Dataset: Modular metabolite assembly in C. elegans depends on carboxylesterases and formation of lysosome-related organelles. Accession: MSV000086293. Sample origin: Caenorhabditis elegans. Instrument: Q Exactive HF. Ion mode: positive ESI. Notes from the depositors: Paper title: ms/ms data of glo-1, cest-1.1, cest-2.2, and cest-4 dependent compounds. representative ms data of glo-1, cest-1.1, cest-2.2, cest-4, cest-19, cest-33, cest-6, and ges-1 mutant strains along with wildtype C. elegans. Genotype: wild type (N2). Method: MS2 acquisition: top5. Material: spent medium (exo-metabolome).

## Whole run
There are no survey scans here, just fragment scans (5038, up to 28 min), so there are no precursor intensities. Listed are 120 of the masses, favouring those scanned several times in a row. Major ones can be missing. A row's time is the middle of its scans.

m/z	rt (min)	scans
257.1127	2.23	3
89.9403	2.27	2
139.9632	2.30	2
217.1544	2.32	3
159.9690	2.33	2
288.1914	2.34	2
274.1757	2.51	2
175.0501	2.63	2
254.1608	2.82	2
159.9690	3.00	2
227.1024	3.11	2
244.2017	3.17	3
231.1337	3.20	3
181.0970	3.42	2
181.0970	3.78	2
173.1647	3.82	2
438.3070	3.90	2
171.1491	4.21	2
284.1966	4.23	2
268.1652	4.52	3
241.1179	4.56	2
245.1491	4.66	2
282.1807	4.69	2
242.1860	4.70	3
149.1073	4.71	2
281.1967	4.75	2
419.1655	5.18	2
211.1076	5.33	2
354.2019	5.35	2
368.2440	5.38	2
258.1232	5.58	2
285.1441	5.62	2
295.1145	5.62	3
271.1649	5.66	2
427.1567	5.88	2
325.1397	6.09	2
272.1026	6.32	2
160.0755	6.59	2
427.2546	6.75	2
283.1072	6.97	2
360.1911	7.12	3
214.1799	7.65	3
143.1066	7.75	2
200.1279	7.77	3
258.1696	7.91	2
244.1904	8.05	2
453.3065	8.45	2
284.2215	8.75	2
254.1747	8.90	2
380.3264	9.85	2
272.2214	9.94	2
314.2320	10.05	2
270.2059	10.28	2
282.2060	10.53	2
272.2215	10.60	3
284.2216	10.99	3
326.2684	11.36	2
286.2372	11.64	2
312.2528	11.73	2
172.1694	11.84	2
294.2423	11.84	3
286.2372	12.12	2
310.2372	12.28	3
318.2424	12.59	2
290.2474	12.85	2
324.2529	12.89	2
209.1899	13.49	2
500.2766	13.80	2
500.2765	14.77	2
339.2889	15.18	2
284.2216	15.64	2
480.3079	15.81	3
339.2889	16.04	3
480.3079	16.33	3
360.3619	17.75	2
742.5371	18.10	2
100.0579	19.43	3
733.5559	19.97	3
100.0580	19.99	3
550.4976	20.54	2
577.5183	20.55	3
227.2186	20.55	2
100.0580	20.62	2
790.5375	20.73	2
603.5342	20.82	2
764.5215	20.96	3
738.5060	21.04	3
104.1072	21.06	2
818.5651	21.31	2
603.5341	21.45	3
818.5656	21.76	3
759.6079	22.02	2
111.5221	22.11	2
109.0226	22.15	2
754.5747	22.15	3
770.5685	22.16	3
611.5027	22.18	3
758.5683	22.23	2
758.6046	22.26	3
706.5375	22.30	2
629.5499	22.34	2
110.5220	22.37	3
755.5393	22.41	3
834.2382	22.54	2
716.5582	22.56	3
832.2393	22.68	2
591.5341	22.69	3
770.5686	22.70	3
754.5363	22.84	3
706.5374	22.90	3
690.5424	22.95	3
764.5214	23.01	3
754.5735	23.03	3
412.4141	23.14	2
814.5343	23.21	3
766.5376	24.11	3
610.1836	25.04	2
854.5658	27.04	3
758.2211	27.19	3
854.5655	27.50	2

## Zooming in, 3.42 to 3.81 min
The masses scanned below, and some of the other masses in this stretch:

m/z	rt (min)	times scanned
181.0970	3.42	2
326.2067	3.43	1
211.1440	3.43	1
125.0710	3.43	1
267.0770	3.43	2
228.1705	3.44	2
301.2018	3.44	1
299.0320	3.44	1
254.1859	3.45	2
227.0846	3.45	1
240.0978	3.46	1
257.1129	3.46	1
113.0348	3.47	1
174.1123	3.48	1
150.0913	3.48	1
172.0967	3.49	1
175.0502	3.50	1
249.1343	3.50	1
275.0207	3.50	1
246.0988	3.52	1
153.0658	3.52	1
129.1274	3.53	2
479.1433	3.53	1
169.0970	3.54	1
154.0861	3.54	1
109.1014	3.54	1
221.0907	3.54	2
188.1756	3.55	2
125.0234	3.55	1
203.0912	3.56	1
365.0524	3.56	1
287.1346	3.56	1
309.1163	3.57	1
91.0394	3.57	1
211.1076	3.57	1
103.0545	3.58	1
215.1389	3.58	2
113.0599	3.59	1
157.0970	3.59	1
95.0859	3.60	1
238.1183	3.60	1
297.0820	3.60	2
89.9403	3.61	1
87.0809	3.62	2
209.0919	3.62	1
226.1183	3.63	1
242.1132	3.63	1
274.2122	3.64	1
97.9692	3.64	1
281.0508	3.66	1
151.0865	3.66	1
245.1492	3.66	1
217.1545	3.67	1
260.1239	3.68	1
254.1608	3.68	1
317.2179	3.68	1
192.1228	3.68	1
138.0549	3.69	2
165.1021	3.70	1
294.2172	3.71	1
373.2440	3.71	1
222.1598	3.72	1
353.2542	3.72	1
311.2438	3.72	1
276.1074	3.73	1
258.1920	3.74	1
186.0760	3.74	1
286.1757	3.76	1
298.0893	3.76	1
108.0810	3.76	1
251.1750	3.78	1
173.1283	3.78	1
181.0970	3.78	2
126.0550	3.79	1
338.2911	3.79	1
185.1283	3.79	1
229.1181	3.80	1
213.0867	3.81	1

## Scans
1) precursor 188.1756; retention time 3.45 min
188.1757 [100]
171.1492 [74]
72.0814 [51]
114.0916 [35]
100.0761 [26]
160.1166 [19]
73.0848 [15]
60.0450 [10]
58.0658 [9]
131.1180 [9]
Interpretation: Best structure, with high confidence: N8-Acetylspermidine, CC(=O)NCCCCNCCCN (C9H21N3O, [M+H]+). Class: Carboximidic acids and derivatives.
Peaks: 58.0658 = C3H8N+ (C6H14N2O lost); 60.0450 = C2H6NO+ (C7H16N2 lost); 72.0814 = C4H10N+ (C5H12N2O lost); 100.0761 = C5H10NO+ (C4H12N2 lost); 114.0916 = C6H12NO+ (C3H10N2 lost); 131.1180 = C6H15N2O+ (C3H7N lost); 171.1492 = C9H19N2O+ (NH3 lost); 188.1757 = C9H22N3O+ precursor
Structure candidates for C9H21N3O [M+H]+, most likely first: N8-Acetylspermidine, CC(=O)NCCCCNCCCN 0.93; other 0.07

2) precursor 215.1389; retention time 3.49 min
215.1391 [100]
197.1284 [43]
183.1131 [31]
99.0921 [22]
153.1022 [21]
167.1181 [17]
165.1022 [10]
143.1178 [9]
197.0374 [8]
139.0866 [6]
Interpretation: Ion C10H19N2O3+, likely [M+H]+ of C10H18N2O3; structure open.
Peaks: 99.0921 = C5H11N2+ (C5H8O3 lost); 139.0866 = C7H11N2O+ (C3H8O2 lost); 143.1178 = C7H15N2O+ (C3H4O2 lost); 153.1022 = C8H13N2O+ (C2H6O2 lost); 165.1022 = C9H13N2O+; 167.1181 = C9H15N2O+ (CH4O2 lost); 183.1131 = C9H15N2O2+ (CH4O lost); 197.1284 = C10H17N2O2+ (H2O lost); 215.1391 = C10H19N2O3+ precursor

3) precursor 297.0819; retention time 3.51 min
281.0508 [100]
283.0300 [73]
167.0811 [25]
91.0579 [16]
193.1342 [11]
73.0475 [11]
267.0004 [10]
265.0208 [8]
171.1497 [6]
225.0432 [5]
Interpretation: Reads as iron adduct ion (FeC10H25O4S+).

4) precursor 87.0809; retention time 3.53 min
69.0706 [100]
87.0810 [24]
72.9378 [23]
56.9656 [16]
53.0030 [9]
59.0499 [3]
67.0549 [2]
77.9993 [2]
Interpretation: Ion C5H11O+, likely [M+H]+ of C5H10O; structure open.
Peaks: 69.0706 = C5H9+ (H2O lost); 87.0810 = C5H11O+ precursor
Structure candidates for C5H10O [M+H]+, most likely first: Pentanal, CCCCC=O 0.37; Cyclopentanol, OC1CCCC1 0.06; 1-Penten-3-ol, C=CC(O)CC 0.05; Tetrahydropyran, C1CCOCC1 0.05; other 0.47

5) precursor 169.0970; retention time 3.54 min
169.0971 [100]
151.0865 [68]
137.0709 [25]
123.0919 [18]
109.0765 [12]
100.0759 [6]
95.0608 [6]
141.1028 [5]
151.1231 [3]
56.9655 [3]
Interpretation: The ion is C8H13N2O2+. Class: Azoles.
Peaks: 95.0608 = C5H7N2+ (C3H6O2 lost); 100.0759 = C5H10NO+ (C3H3NO lost); 109.0765 = C6H9N2+ (C2H4O2 lost); 123.0919 = C7H11N2+ (CH2O2 lost); 137.0709 = C7H9N2O+ (CH4O lost); 141.1028 = C7H13N2O+ (CO lost); 151.0865 = C8H11N2O+ (H2O lost); 169.0971 = C8H13N2O2+ precursor

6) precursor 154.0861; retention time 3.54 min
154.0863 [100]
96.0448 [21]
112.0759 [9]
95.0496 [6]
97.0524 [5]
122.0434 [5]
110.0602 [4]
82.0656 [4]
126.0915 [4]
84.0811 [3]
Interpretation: The ion is C8H12NO2+.
Peaks: 82.0656 = C5H8N+ (C3H4O2 lost); 84.0811 = C5H10N+ (C3H2O2 lost); 95.0496 = C6H7O+ (C2H5NO lost); 96.0448 = C5H6NO+ (C3H6O lost); 110.0602 = C6H8NO+ (C2H4O lost); 112.0759 = C6H10NO+ (C2H2O lost); 126.0915 = C7H12NO+ (CO lost); 154.0863 = C8H12NO2+ precursor

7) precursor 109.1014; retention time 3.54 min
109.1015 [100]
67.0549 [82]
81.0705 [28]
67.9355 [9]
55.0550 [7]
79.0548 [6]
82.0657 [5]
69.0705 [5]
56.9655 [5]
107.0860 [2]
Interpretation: The ion is C8H13+.
Peaks: 55.0550 = C4H7+ (C4H6 lost); 67.0549 = C5H7+ (C3H6 lost); 69.0705 = C5H9+ (C3H4 lost); 79.0548 = C6H7+ (C2H6 lost); 81.0705 = C6H9+ (C2H4 lost); 109.1015 = C8H13+ precursor

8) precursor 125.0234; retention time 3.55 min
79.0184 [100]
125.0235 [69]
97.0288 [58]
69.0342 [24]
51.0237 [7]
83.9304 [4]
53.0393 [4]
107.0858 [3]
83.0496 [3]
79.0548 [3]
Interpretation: Ion C6H5O3+, likely [M+H]+ of C6H4O3; structure open.
Peaks: 51.0237 = C4H3+ (C2H2O3 lost); 53.0393 = C4H5+ (C2O3 lost); 69.0342 = C4H5O+ (C2O2 lost); 79.0184 = C5H3O+ (CH2O2 lost); 97.0288 = C5H5O2+ (CO lost); 125.0235 = C6H5O3+ precursor
Structure candidates for C6H4O3 [M+H]+, most likely first: 2,5-Furandicarboxaldehyde, O=Cc1ccc(C=O)o1 0.12; 6-oxopyran-3-carbaldehyde, O=Cc1ccc(=O)oc1 0.04; 2-(5-oxofuran-2-ylidene)acetaldehyde, O=CC=C1C=CC(=O)O1 0.04; 7,8-dioxabicyclo[4.2.0]octa-1,3,5-trien-2-ol, Oc1cccc2ooc12 0.03; other 0.77

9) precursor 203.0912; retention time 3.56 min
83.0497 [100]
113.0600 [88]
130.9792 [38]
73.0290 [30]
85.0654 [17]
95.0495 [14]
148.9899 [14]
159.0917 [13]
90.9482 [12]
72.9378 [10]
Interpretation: Tentative composition C9H15O5+.
Peaks: 73.0290 = C3H5O2+ (C6H10O3 lost); 83.0497 = C5H7O+ (C4H8O4 lost); 85.0654 = C5H9O+ (C4H6O4 lost); 95.0495 = C6H7O+ (C3H8O4 lost); 113.0600 = C6H9O2+ (C3H6O3 lost)

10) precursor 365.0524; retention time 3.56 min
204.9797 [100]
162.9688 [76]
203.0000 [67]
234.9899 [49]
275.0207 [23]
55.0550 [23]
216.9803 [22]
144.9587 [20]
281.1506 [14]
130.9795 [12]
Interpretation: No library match. No formula scored well. Mass differences fit C6H10O5 to 203.0000.

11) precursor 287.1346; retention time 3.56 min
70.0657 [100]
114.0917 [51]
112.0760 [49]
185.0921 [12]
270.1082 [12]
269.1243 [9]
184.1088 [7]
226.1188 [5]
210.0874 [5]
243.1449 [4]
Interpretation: The ion is C11H19N4O5+.
Peaks: 70.0657 = C4H8N+; 112.0760 = C6H10NO+ (C5H9N3O4 lost); 114.0917 = C6H12NO+ (C5H7N3O4 lost); 184.1088 = C8H14N3O2+ (C3H5NO3 lost); 185.0921 = C8H13N2O3+ (C3H6N2O2 lost); 210.0874 = C9H12N3O3+ (C2H7NO2 lost); 226.1188 = C10H16N3O3+ (CH3NO2 lost); 269.1243 = C11H17N4O4+ (H2O lost)

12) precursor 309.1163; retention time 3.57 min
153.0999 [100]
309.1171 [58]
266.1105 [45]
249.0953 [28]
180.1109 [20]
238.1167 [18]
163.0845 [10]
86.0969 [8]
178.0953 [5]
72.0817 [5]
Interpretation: The ion is C11H18N4NaO5+. This ion alone may not settle the call.
Peaks: 72.0817 = C4H10N+; 86.0969 = C5H12N+; 153.0999 = C6H14N2NaO+ (C5H4N2O4 lost); 163.0845 = C7H12N2NaO+ (C4H6N2O4 lost); 178.0953 = C7H13N3NaO+ (C4H5NO4 lost); 180.1109 = C7H15N3NaO+ (C4H3NO4 lost); 238.1167 = C9H17N3NaO3+ (C2HNO2 lost); 309.1171 = C11H18N4NaO5+ precursor

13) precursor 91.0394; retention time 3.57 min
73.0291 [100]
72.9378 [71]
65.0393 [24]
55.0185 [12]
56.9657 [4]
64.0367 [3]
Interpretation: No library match. No formula scored well. Mass differences fit H2O to 73.0291, 2 H2O to 55.0185. Small ions: 73.0291 C3H5O2+.

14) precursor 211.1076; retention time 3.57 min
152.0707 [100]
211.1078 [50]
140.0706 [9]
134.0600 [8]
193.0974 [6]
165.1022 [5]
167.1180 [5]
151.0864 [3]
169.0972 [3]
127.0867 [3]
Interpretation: [M+H]+ of C10H14N2O3; best candidate, uncertain: CC(=O)NCc1c(CO)cnc(C)c1O. Class: Pyridines and derivatives.
Peaks: 134.0600 = C8H8NO+ (C2H7NO2 lost); 140.0706 = C7H10NO2+ (C3H5NO lost); 152.0707 = C8H10NO2+ (C2H5NO lost); 165.1022 = C9H13N2O+ (CH2O2 lost); 167.1180 = C9H15N2O+ (CO2 lost); 193.0974 = C10H13N2O2+ (H2O lost); 211.1078 = C10H15N2O3+ precursor
Structure candidates for C10H14N2O3 [M+H]+, most likely first: CC(=O)NCc1c(CO)cnc(C)c1O 0.62; CC(=O)NCc1c(C)cc(C)n(O)c1=O 0.04; CC(=O)OCc1cnc(C)c(O)c1CN 0.04; other 0.30

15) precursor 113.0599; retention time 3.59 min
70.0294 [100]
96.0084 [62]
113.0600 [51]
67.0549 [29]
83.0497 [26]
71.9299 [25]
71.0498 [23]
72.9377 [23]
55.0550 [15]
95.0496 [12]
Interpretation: Tentative composition C6H9O2+. May be an in-source fragment.

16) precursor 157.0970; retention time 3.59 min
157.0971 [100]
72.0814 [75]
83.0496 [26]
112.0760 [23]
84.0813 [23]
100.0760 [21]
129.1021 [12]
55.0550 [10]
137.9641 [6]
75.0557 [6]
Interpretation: The ion is C7H13N2O2+. Class: Carboxylic acids and derivatives.
Peaks: 55.0550 = C4H7+ (C3H6N2O2 lost); 72.0814 = C4H10N+ (C3H3NO2 lost); 75.0557 = C2H7N2O+ (C5H6O lost); 83.0496 = C5H7O+ (C2H6N2O lost); 84.0813 = C5H10N+ (C2H3NO2 lost); 100.0760 = C5H10NO+ (C2H3NO lost); 112.0760 = C6H10NO+ (CH3NO lost); 129.1021 = C6H13N2O+ (CO lost); 157.0971 = C7H13N2O2+ precursor

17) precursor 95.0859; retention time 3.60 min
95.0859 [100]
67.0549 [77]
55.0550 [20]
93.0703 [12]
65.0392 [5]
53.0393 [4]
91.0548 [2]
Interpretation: The ion is C7H11+.
Peaks: 53.0393 = C4H5+ (C3H6 lost); 55.0550 = C4H7+ (C3H4 lost); 65.0392 = C5H5+ (C2H6 lost); 67.0549 = C5H7+ (C2H4 lost); 95.0859 = C7H11+ precursor
Structure candidates for C7H12O [M+H-H2O]+, most likely first: 2E,4Z-Heptadien-1-ol, CCC=CC=CCO 0.13; other 0.87

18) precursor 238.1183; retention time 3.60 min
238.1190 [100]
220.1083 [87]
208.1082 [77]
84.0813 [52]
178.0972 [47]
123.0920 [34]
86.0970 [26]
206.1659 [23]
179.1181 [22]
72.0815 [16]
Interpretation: Tentative composition C11H16N3O3+.
Peaks: 72.0815 = C4H10N+ (C7H6N2O3 lost); 84.0813 = C5H10N+ (C6H6N2O3 lost); 86.0970 = C5H12N+ (C6H4N2O3 lost); 123.0920 = C7H11N2+ (C4H5NO3 lost); 178.0972 = C9H12N3O+ (C2H4O2 lost); 179.1181 = C10H15N2O+ (CHNO2 lost); 208.1082 = C10H14N3O2+ (CH2O lost); 220.1083 = C11H14N3O2+ (H2O lost); 238.1190 = C11H16N3O3+ precursor

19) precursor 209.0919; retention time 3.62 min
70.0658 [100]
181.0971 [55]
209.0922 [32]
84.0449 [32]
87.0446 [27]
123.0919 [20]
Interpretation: The ion is C10H13N2O3+. Class: Carboxylic acids and derivatives.
Peaks: 70.0658 = C4H8N+ (C6H5NO3 lost); 84.0449 = C4H6NO+ (C6H7NO2 lost); 87.0446 = C4H7O2+ (C6H6N2O lost); 123.0919 = C7H11N2+ (C3H2O3 lost); 181.0971 = C9H13N2O2+ (CO lost); 209.0922 = C10H13N2O3+ precursor

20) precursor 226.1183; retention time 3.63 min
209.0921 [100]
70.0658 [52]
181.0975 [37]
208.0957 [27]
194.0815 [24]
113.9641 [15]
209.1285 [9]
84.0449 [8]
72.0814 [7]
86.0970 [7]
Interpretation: Ion C10H16N3O3+, likely [M+H]+ of C10H15N3O3; structure open. Class: Carboxylic acids and derivatives.
Peaks: 70.0658 = C4H8N+ (C6H8N2O3 lost); 72.0814 = C4H10N+ (C6H6N2O3 lost); 84.0449 = C4H6NO+ (C6H10N2O2 lost); 86.0970 = C5H12N+ (C5H4N2O3 lost); 181.0975 = C9H13N2O2+ (CH3NO lost); 209.0921 = C10H13N2O3+ (NH3 lost)
Structure candidates for C10H15N3O3 [M+H]+, most likely first: 5-oxo-N-(pyrrolidine-2-carbonyl)pyrrolidine-2-carboxamide, O=C1CCC(C(=O)NC(=O)C2CCCN2)N1 0.14; NC(=O)CCC1NC(=O)C2CCCN2C1=O (in silico) 0.03; other 0.83

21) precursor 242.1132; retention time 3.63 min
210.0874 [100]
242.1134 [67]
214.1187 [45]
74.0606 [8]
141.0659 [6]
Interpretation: The ion is C10H16N3O4+.
Peaks: 74.0606 = C3H8NO+ (C7H8N2O3 lost); 141.0659 = C6H9N2O2+ (C4H7NO2 lost); 210.0874 = C9H12N3O3+ (CH4O lost); 214.1187 = C9H16N3O3+ (CO lost); 242.1134 = C10H16N3O4+ precursor

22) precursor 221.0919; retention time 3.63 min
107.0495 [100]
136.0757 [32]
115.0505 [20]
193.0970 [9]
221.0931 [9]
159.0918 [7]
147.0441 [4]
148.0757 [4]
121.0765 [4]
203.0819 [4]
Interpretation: [M+H]+ of C11H12N2O3; probably O=C1CNC(=O)C(Cc2ccc(O)cc2)N1 or a near isomer. Class: Carboxylic acids and derivatives.
Peaks: 107.0495 = C7H7O+ (C4H6N2O2 lost); 115.0505 = C4H7N2O2+ (C7H6O lost); 136.0757 = C8H10NO+ (C3H3NO2 lost); 147.0441 = C9H7O2+ (C2H6N2O lost); 159.0918 = C10H11N2+ (CH2O3 lost); 193.0970 = C10H13N2O2+ (CO lost); 221.0931 = C11H13N2O3+ precursor

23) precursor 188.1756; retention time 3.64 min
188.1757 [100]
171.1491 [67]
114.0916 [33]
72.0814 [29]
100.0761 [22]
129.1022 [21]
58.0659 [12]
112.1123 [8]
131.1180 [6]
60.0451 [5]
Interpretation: Best structure, with high confidence: N8-Acetylspermidine, CC(=O)NCCCCNCCCN (C9H21N3O, [M+H]+). Class: Carboximidic acids and derivatives.
Peaks: 58.0659 = C3H8N+ (C6H14N2O lost); 60.0451 = C2H6NO+ (C7H16N2 lost); 72.0814 = C4H10N+ (C5H12N2O lost); 100.0761 = C5H10NO+ (C4H12N2 lost); 112.1123 = C7H14N+ (C2H8N2O lost); 114.0916 = C6H12NO+ (C3H10N2 lost); 129.1022 = C6H13N2O+ (C3H9N lost); 131.1180 = C6H15N2O+ (C3H7N lost); 171.1491 = C9H19N2O+ (NH3 lost); 188.1757 = C9H22N3O+ precursor
Structure candidates for C9H21N3O [M+H]+, most likely first: N8-Acetylspermidine, CC(=O)NCCCCNCCCN 0.94; other 0.06

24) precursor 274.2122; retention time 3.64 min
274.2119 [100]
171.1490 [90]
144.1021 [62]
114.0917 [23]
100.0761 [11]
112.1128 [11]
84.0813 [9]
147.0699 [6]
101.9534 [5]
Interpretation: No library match. No formula scored well. Small ions: 144.1021 C7H14NO2+, 114.0917 C6H12NO+, 112.1128 C7H14N+, 100.0761 C5H10NO+, 84.0813 C5H10N+.

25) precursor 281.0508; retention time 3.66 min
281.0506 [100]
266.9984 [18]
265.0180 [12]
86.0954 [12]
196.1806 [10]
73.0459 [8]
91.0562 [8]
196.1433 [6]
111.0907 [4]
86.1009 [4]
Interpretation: Likely siloxane background ion. This scan alone may not settle the call.

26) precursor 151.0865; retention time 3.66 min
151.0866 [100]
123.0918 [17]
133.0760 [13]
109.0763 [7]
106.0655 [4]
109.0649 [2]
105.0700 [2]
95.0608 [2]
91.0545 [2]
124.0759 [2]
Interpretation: The ion is C8H11N2O+.
Peaks: 91.0545 = C7H7+ (CH4N2O lost); 95.0608 = C5H7N2+ (C3H4O lost); 106.0655 = C7H8N+ (CH3NO lost); 109.0649 = C7H9O+ (CH2N2 lost); 109.0763 = C6H9N2+ (C2H2O lost); 123.0918 = C7H11N2+ (CO lost); 124.0759 = C7H10NO+ (HCN lost); 133.0760 = C8H9N2+ (H2O lost); 151.0866 = C8H11N2O+ precursor

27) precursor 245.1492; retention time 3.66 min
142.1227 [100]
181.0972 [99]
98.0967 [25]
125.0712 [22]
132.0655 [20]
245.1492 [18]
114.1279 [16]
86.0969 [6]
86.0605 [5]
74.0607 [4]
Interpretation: Ion C11H21N2O4+, likely [M+H]+ of C11H20N2O4; structure open. Class: Carboxylic acids and derivatives.
Peaks: 74.0607 = C3H8NO+ (C8H13NO3 lost); 86.0605 = C4H8NO+ (C7H13NO3 lost); 86.0969 = C5H12N+ (C6H9NO4 lost); 98.0967 = C6H12N+ (C5H9NO4 lost); 114.1279 = C7H16N+ (C4H5NO4 lost); 125.0712 = C6H9N2O+ (C5H12O3 lost); 132.0655 = C5H10NO3+ (C6H11NO lost); 142.1227 = C8H16NO+ (C3H5NO3 lost); 181.0972 = C9H13N2O2+; 245.1492 = C11H21N2O4+ precursor

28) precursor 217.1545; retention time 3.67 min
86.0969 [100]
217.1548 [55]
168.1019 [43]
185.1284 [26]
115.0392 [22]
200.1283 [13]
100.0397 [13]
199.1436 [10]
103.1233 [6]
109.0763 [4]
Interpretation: Ion C10H21N2O3+, likely [M+H]+ of C10H20N2O3; structure open. Class: Carboxylic acids and derivatives.
Peaks: 86.0969 = C5H12N+ (C5H9NO3 lost); 100.0397 = C4H6NO2+ (C6H15NO lost); 103.1233 = C5H15N2+ (C5H6O3 lost); 115.0392 = C5H7O3+ (C5H14N2 lost); 168.1019 = C9H14NO2+; 185.1284 = C9H17N2O2+ (CH4O lost); 200.1283 = C10H18NO3+ (NH3 lost); 217.1548 = C10H21N2O3+ precursor
Structure candidates for C10H20N2O3 [M+H]+, most likely first: COC(=O)CCC(=O)NCCCCCN (in silico) 0.14; other 0.86

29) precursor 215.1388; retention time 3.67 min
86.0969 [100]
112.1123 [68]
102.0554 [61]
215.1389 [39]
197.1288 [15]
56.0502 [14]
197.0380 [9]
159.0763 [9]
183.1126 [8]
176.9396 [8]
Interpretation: Ion C10H19N2O3+, likely [M+H]+ of C10H18N2O3; structure open. Class: Carboxylic acids and derivatives.
Peaks: 56.0502 = C3H6N+ (C7H13NO3 lost); 86.0969 = C5H12N+ (C5H7NO3 lost); 102.0554 = C4H8NO2+ (C6H11NO lost); 112.1123 = C7H14N+ (C3H5NO3 lost); 159.0763 = C6H11N2O3+ (C4H8 lost); 183.1126 = C9H15N2O2+ (CH4O lost); 197.1288 = C10H17N2O2+ (H2O lost); 215.1389 = C10H19N2O3+ precursor

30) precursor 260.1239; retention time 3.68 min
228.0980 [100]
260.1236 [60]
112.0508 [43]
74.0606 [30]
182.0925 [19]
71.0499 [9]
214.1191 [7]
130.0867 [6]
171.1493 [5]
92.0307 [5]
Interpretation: The ion is C10H18N3O5+.
Peaks: 71.0499 = C4H7O+ (C6H11N3O4 lost); 74.0606 = C3H8NO+ (C7H10N2O4 lost); 112.0508 = C4H6N3O+ (C6H12O4 lost); 130.0867 = C6H12NO2+ (C4H6N2O3 lost); 182.0925 = C8H12N3O2+ (C2H6O3 lost); 214.1191 = C9H16N3O3+ (CH2O2 lost); 228.0980 = C9H14N3O4+ (CH4O lost); 260.1236 = C10H18N3O5+ precursor

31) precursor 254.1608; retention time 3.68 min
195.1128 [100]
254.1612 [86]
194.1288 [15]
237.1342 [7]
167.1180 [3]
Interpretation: Ion C11H20N5O2+, likely [M+H]+ of C11H19N5O2; structure open. Class: Carboxylic acids and derivatives.
Peaks: 194.1288 = C10H16N3O+ (CH4N2O lost); 195.1128 = C10H15N2O2+ (CH5N3 lost); 254.1612 = C11H20N5O2+ precursor
Structure candidates for C11H19N5O2 [M+H]+, most likely first: Verpacamide A, NC(N)=NCCCC1NC(=O)C2CCCN2C1=O 0.43; other 0.57

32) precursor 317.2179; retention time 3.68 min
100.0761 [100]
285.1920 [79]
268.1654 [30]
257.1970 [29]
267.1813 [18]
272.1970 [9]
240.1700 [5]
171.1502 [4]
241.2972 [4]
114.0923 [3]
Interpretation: Tentative composition C14H29N4O4+.
Peaks: 100.0761 = C5H10NO+; 257.1970 = C12H25N4O2+ (C2H4O2 lost); 268.1654 = C13H22N3O3+; 272.1970 = C13H26N3O3+ (CH3NO lost); 285.1920 = C13H25N4O3+ (CH4O lost)

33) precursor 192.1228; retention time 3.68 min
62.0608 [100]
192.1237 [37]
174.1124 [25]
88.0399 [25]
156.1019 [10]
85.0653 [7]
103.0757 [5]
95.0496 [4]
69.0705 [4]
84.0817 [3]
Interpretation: [M+H]+ of C8H17NO4; best candidate, uncertain: 2,4-dihydroxy-N-(2-hydroxyethyl)-3,3-dimethylbutanamide, CC(C)(CO)C(O)C(=O)NCCO. Class: Organonitrogen compounds.
Peaks: 62.0608 = C2H8NO+ (C6H10O3 lost); 85.0653 = C5H9O+ (C3H9NO3 lost); 88.0399 = C3H6NO2+ (C5H12O2 lost); 95.0496 = C6H7O+; 103.0757 = C5H11O2+ (C3H7NO2 lost); 156.1019 = C8H14NO2+ (2 H2O lost); 174.1124 = C8H16NO3+ (H2O lost); 192.1237 = C8H18NO4+ precursor
Structure candidates for C8H17NO4 [M+H]+, most likely first: 2,4-dihydroxy-N-(2-hydroxyethyl)-3,3-dimethylbutanamide, CC(C)(CO)C(O)C(=O)NCCO 0.56; other 0.44

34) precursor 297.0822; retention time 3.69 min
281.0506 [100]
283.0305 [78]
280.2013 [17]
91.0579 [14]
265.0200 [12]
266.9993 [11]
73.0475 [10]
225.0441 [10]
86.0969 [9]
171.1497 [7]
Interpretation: Likely siloxane background ion. This scan alone may not settle the call.

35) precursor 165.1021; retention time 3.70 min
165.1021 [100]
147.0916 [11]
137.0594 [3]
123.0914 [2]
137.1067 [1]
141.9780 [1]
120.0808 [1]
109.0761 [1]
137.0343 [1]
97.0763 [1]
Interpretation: Ion C9H13N2O+, likely [M+H]+ of C9H12N2O; structure open.
Peaks: 97.0763 = C5H9N2+ (C4H4O lost); 109.0761 = C6H9N2+ (C3H4O lost); 120.0808 = C8H10N+ (CH3NO lost); 123.0914 = C7H11N2+ (C2H2O lost); 147.0916 = C9H11N2+ (H2O lost); 165.1021 = C9H13N2O+ precursor
Structure candidates for C9H12N2O [M+H]+, most likely first: 3-hydroxy-8-methyl-2H,3H,4H-pyrido[1,2-a]pyrimidin-1-ium, CC1=CC2=NCC(O)CN2C=C1 0.21; 9-methyl-3,4-dihydro-2H-pyrido[1,2-a]pyrimidin-3-ol, CC1=CC=CN2CC(O)CN=C12 0.07; other 0.72

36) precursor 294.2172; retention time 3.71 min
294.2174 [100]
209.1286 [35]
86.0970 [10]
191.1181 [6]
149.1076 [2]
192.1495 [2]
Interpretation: Tentative composition C16H28N3O2+.
Peaks: 86.0970 = C5H12N+; 149.1076 = C9H13N2+ (C7H15NO2 lost); 191.1181 = C11H15N2O+ (C5H13NO lost); 192.1495 = C11H18N3+ (C5H10O2 lost); 209.1286 = C11H17N2O2+ (C5H11N lost); 294.2174 = C16H28N3O2+ precursor

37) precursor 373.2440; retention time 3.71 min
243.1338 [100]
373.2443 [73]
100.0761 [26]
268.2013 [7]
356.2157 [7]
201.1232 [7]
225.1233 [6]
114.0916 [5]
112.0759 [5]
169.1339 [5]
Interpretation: Ion C17H33N4O5+, likely [M+H]+ of C17H32N4O5; structure open. Class: Carboxylic acids and derivatives.
Peaks: 100.0761 = C5H10NO+; 112.0759 = C6H10NO+; 114.0916 = C6H12NO+; 169.1339 = C9H17N2O+; 201.1232 = C9H17N2O3+ (C8H16N2O2 lost); 225.1233 = C11H17N2O3+ (C6H16N2O2 lost); 243.1338 = C11H19N2O4+ (C6H14N2O lost); 373.2443 = C17H33N4O5+ precursor
Structure candidates for C17H32N4O5 [M+H]+, most likely first: CC(=O)NCCCCNCCCNC(=O)CCCC(NC(C)=O)C(=O)O (in silico) 0.11; other 0.89

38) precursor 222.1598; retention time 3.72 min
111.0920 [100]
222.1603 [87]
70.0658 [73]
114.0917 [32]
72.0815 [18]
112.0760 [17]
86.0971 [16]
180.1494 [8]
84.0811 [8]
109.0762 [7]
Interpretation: Tentative composition C12H20N3O+.
Peaks: 70.0658 = C4H8N+ (C8H12N2O lost); 72.0815 = C4H10N+ (C8H10N2O lost); 84.0811 = C5H10N+ (C7H10N2O lost); 86.0971 = C5H12N+ (C7H8N2O lost); 109.0762 = C6H9N2+ (C6H11NO lost); 111.0920 = C6H11N2+ (C6H9NO lost); 112.0760 = C6H10NO+ (C6H10N2 lost); 114.0917 = C6H12NO+ (C6H8N2 lost); 180.1494 = C10H18N3+ (C2H2O lost); 222.1603 = C12H20N3O+ precursor

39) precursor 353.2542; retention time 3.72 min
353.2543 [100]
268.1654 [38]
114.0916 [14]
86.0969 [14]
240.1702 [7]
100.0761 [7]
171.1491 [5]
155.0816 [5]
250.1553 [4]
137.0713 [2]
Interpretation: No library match. No formula scored well. Small ions: 155.0816 C7H11N2O2+, 114.0916 C6H12NO+, 100.0761 C5H10NO+, 86.0969 C5H12N+. Often a marker: 86.0969 (leucine or isoleucine immonium); isomers are possible.

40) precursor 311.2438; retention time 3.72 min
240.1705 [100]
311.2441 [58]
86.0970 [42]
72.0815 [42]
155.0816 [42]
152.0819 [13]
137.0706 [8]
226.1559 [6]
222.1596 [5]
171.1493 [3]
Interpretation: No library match. No formula scored well. Small ions: 155.0816 C7H11N2O2+, 152.0819 C7H10N3O+, 86.0970 C5H12N+, 72.0815 C4H10N+. Often a marker: 86.0970 (leucine or isoleucine immonium); isomers are possible.

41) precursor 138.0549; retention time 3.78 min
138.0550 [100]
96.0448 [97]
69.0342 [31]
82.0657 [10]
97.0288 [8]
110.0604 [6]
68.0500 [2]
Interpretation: The ion is C7H8NO2+. May be an in-source fragment.
Peaks: 69.0342 = C4H5O+ (C3H3NO lost); 82.0657 = C5H8N+ (C2O2 lost); 96.0448 = C5H6NO+ (C2H2O lost); 97.0288 = C5H5O2+ (C2H3N lost); 110.0604 = C6H8NO+ (CO lost); 138.0550 = C7H8NO2+ precursor

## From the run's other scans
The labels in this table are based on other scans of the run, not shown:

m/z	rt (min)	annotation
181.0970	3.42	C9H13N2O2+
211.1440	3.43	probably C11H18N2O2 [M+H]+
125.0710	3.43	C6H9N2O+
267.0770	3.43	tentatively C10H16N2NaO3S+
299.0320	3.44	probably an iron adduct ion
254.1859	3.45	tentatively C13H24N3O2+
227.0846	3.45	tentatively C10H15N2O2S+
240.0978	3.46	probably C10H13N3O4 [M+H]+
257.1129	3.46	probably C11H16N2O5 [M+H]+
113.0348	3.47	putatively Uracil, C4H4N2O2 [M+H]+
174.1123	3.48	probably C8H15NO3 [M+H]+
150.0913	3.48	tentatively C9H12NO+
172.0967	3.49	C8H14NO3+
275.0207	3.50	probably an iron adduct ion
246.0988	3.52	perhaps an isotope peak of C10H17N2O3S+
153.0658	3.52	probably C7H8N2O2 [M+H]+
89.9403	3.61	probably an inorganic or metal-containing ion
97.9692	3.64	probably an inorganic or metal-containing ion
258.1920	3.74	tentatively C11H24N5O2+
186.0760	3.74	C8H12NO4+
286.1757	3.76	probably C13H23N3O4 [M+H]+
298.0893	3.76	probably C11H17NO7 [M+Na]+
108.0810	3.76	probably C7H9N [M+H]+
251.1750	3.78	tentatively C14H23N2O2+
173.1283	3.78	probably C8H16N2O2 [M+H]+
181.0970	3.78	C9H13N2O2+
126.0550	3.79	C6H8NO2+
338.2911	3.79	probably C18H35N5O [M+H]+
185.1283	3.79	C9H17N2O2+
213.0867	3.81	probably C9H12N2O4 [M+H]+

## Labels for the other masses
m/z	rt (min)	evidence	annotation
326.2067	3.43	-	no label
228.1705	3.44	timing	probably [M+NH4]+ of the molecule that gives 211.1440 (C11H18N2O2)
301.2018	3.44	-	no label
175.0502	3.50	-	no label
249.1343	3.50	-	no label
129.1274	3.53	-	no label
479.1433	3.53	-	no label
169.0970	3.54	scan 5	C8H13N2O2+
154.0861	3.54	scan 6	C8H12NO2+
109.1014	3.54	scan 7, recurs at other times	C8H13+ (perhaps background, or a peak's tail)
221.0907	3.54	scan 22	likely O=C1CNC(=O)C(Cc2ccc(O)cc2)N1 or an isomer, C11H12N2O3 [M+H]+
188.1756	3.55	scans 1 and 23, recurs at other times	N8-Acetylspermidine, C9H21N3O [M+H]+ (perhaps background, or a peak's tail)
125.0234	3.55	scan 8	probably C6H4O3 [M+H]+
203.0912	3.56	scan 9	tentatively C9H15O5+
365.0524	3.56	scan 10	no label
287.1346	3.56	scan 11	C11H19N4O5+
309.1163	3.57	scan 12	probably C11H18N4NaO5+
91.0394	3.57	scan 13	no label
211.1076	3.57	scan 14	tentatively CC(=O)NCc1c(CO)cnc(C)c1O, C10H14N2O3 [M+H]+
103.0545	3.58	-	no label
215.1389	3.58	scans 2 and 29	probably C10H18N2O3 [M+H]+
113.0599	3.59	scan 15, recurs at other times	tentatively C6H9O2+ (perhaps background, or a peak's tail)
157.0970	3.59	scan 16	C7H13N2O2+
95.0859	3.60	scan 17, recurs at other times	C7H11+ (perhaps background, or a peak's tail)
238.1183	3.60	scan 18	tentatively C11H16N3O3+
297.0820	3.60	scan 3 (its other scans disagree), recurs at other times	probably an iron adduct ion (perhaps background, or a peak's tail)
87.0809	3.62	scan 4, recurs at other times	probably C5H10O [M+H]+ (perhaps background, or a peak's tail)
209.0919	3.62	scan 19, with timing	probably [M+H-NH3]+ of the molecule that gives 226.1183 (C10H15N3O3)
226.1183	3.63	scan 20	probably C10H15N3O3 [M+H]+
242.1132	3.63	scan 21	C10H16N3O4+
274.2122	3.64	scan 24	no label
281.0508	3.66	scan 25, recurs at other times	probably a siloxane background ion (perhaps background, or a peak's tail)
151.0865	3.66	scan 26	C8H11N2O+
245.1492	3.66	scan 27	probably C11H20N2O4 [M+H]+
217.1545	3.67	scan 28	probably C10H20N2O3 [M+H]+
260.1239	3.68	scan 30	C10H18N3O5+
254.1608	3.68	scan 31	probably C11H19N5O2 [M+H]+
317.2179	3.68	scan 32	tentatively C14H29N4O4+
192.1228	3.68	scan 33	tentatively 2,4-dihydroxy-N-(2-hydroxyethyl)-3,3-dimethylbutanamide, C8H17NO4 [M+H]+
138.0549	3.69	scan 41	C7H8NO2+
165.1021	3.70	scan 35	probably C9H12N2O [M+H]+
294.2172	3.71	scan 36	tentatively C16H28N3O2+
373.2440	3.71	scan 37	probably C17H32N4O5 [M+H]+
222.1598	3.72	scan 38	tentatively C12H20N3O+
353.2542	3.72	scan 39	no label
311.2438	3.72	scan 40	no label
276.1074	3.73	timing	probably [M+H]+ of the molecule that gives 298.0893 (C11H17NO7)
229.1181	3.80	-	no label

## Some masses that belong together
- At 3.43 min, 2 masses probably come from one molecule, C11H18N2O2: 211.1440 [M+H]+ and 228.1705 [M+NH4]+.
- At 3.63 min, 2 masses probably come from one molecule, C10H15N3O3: 226.1183 [M+H]+ and 209.0919 [M+H-NH3]+.
- At 3.76 min, 2 masses probably come from one molecule, C11H17NO7: 298.0893 [M+Na]+ and 276.1074 [M+H]+.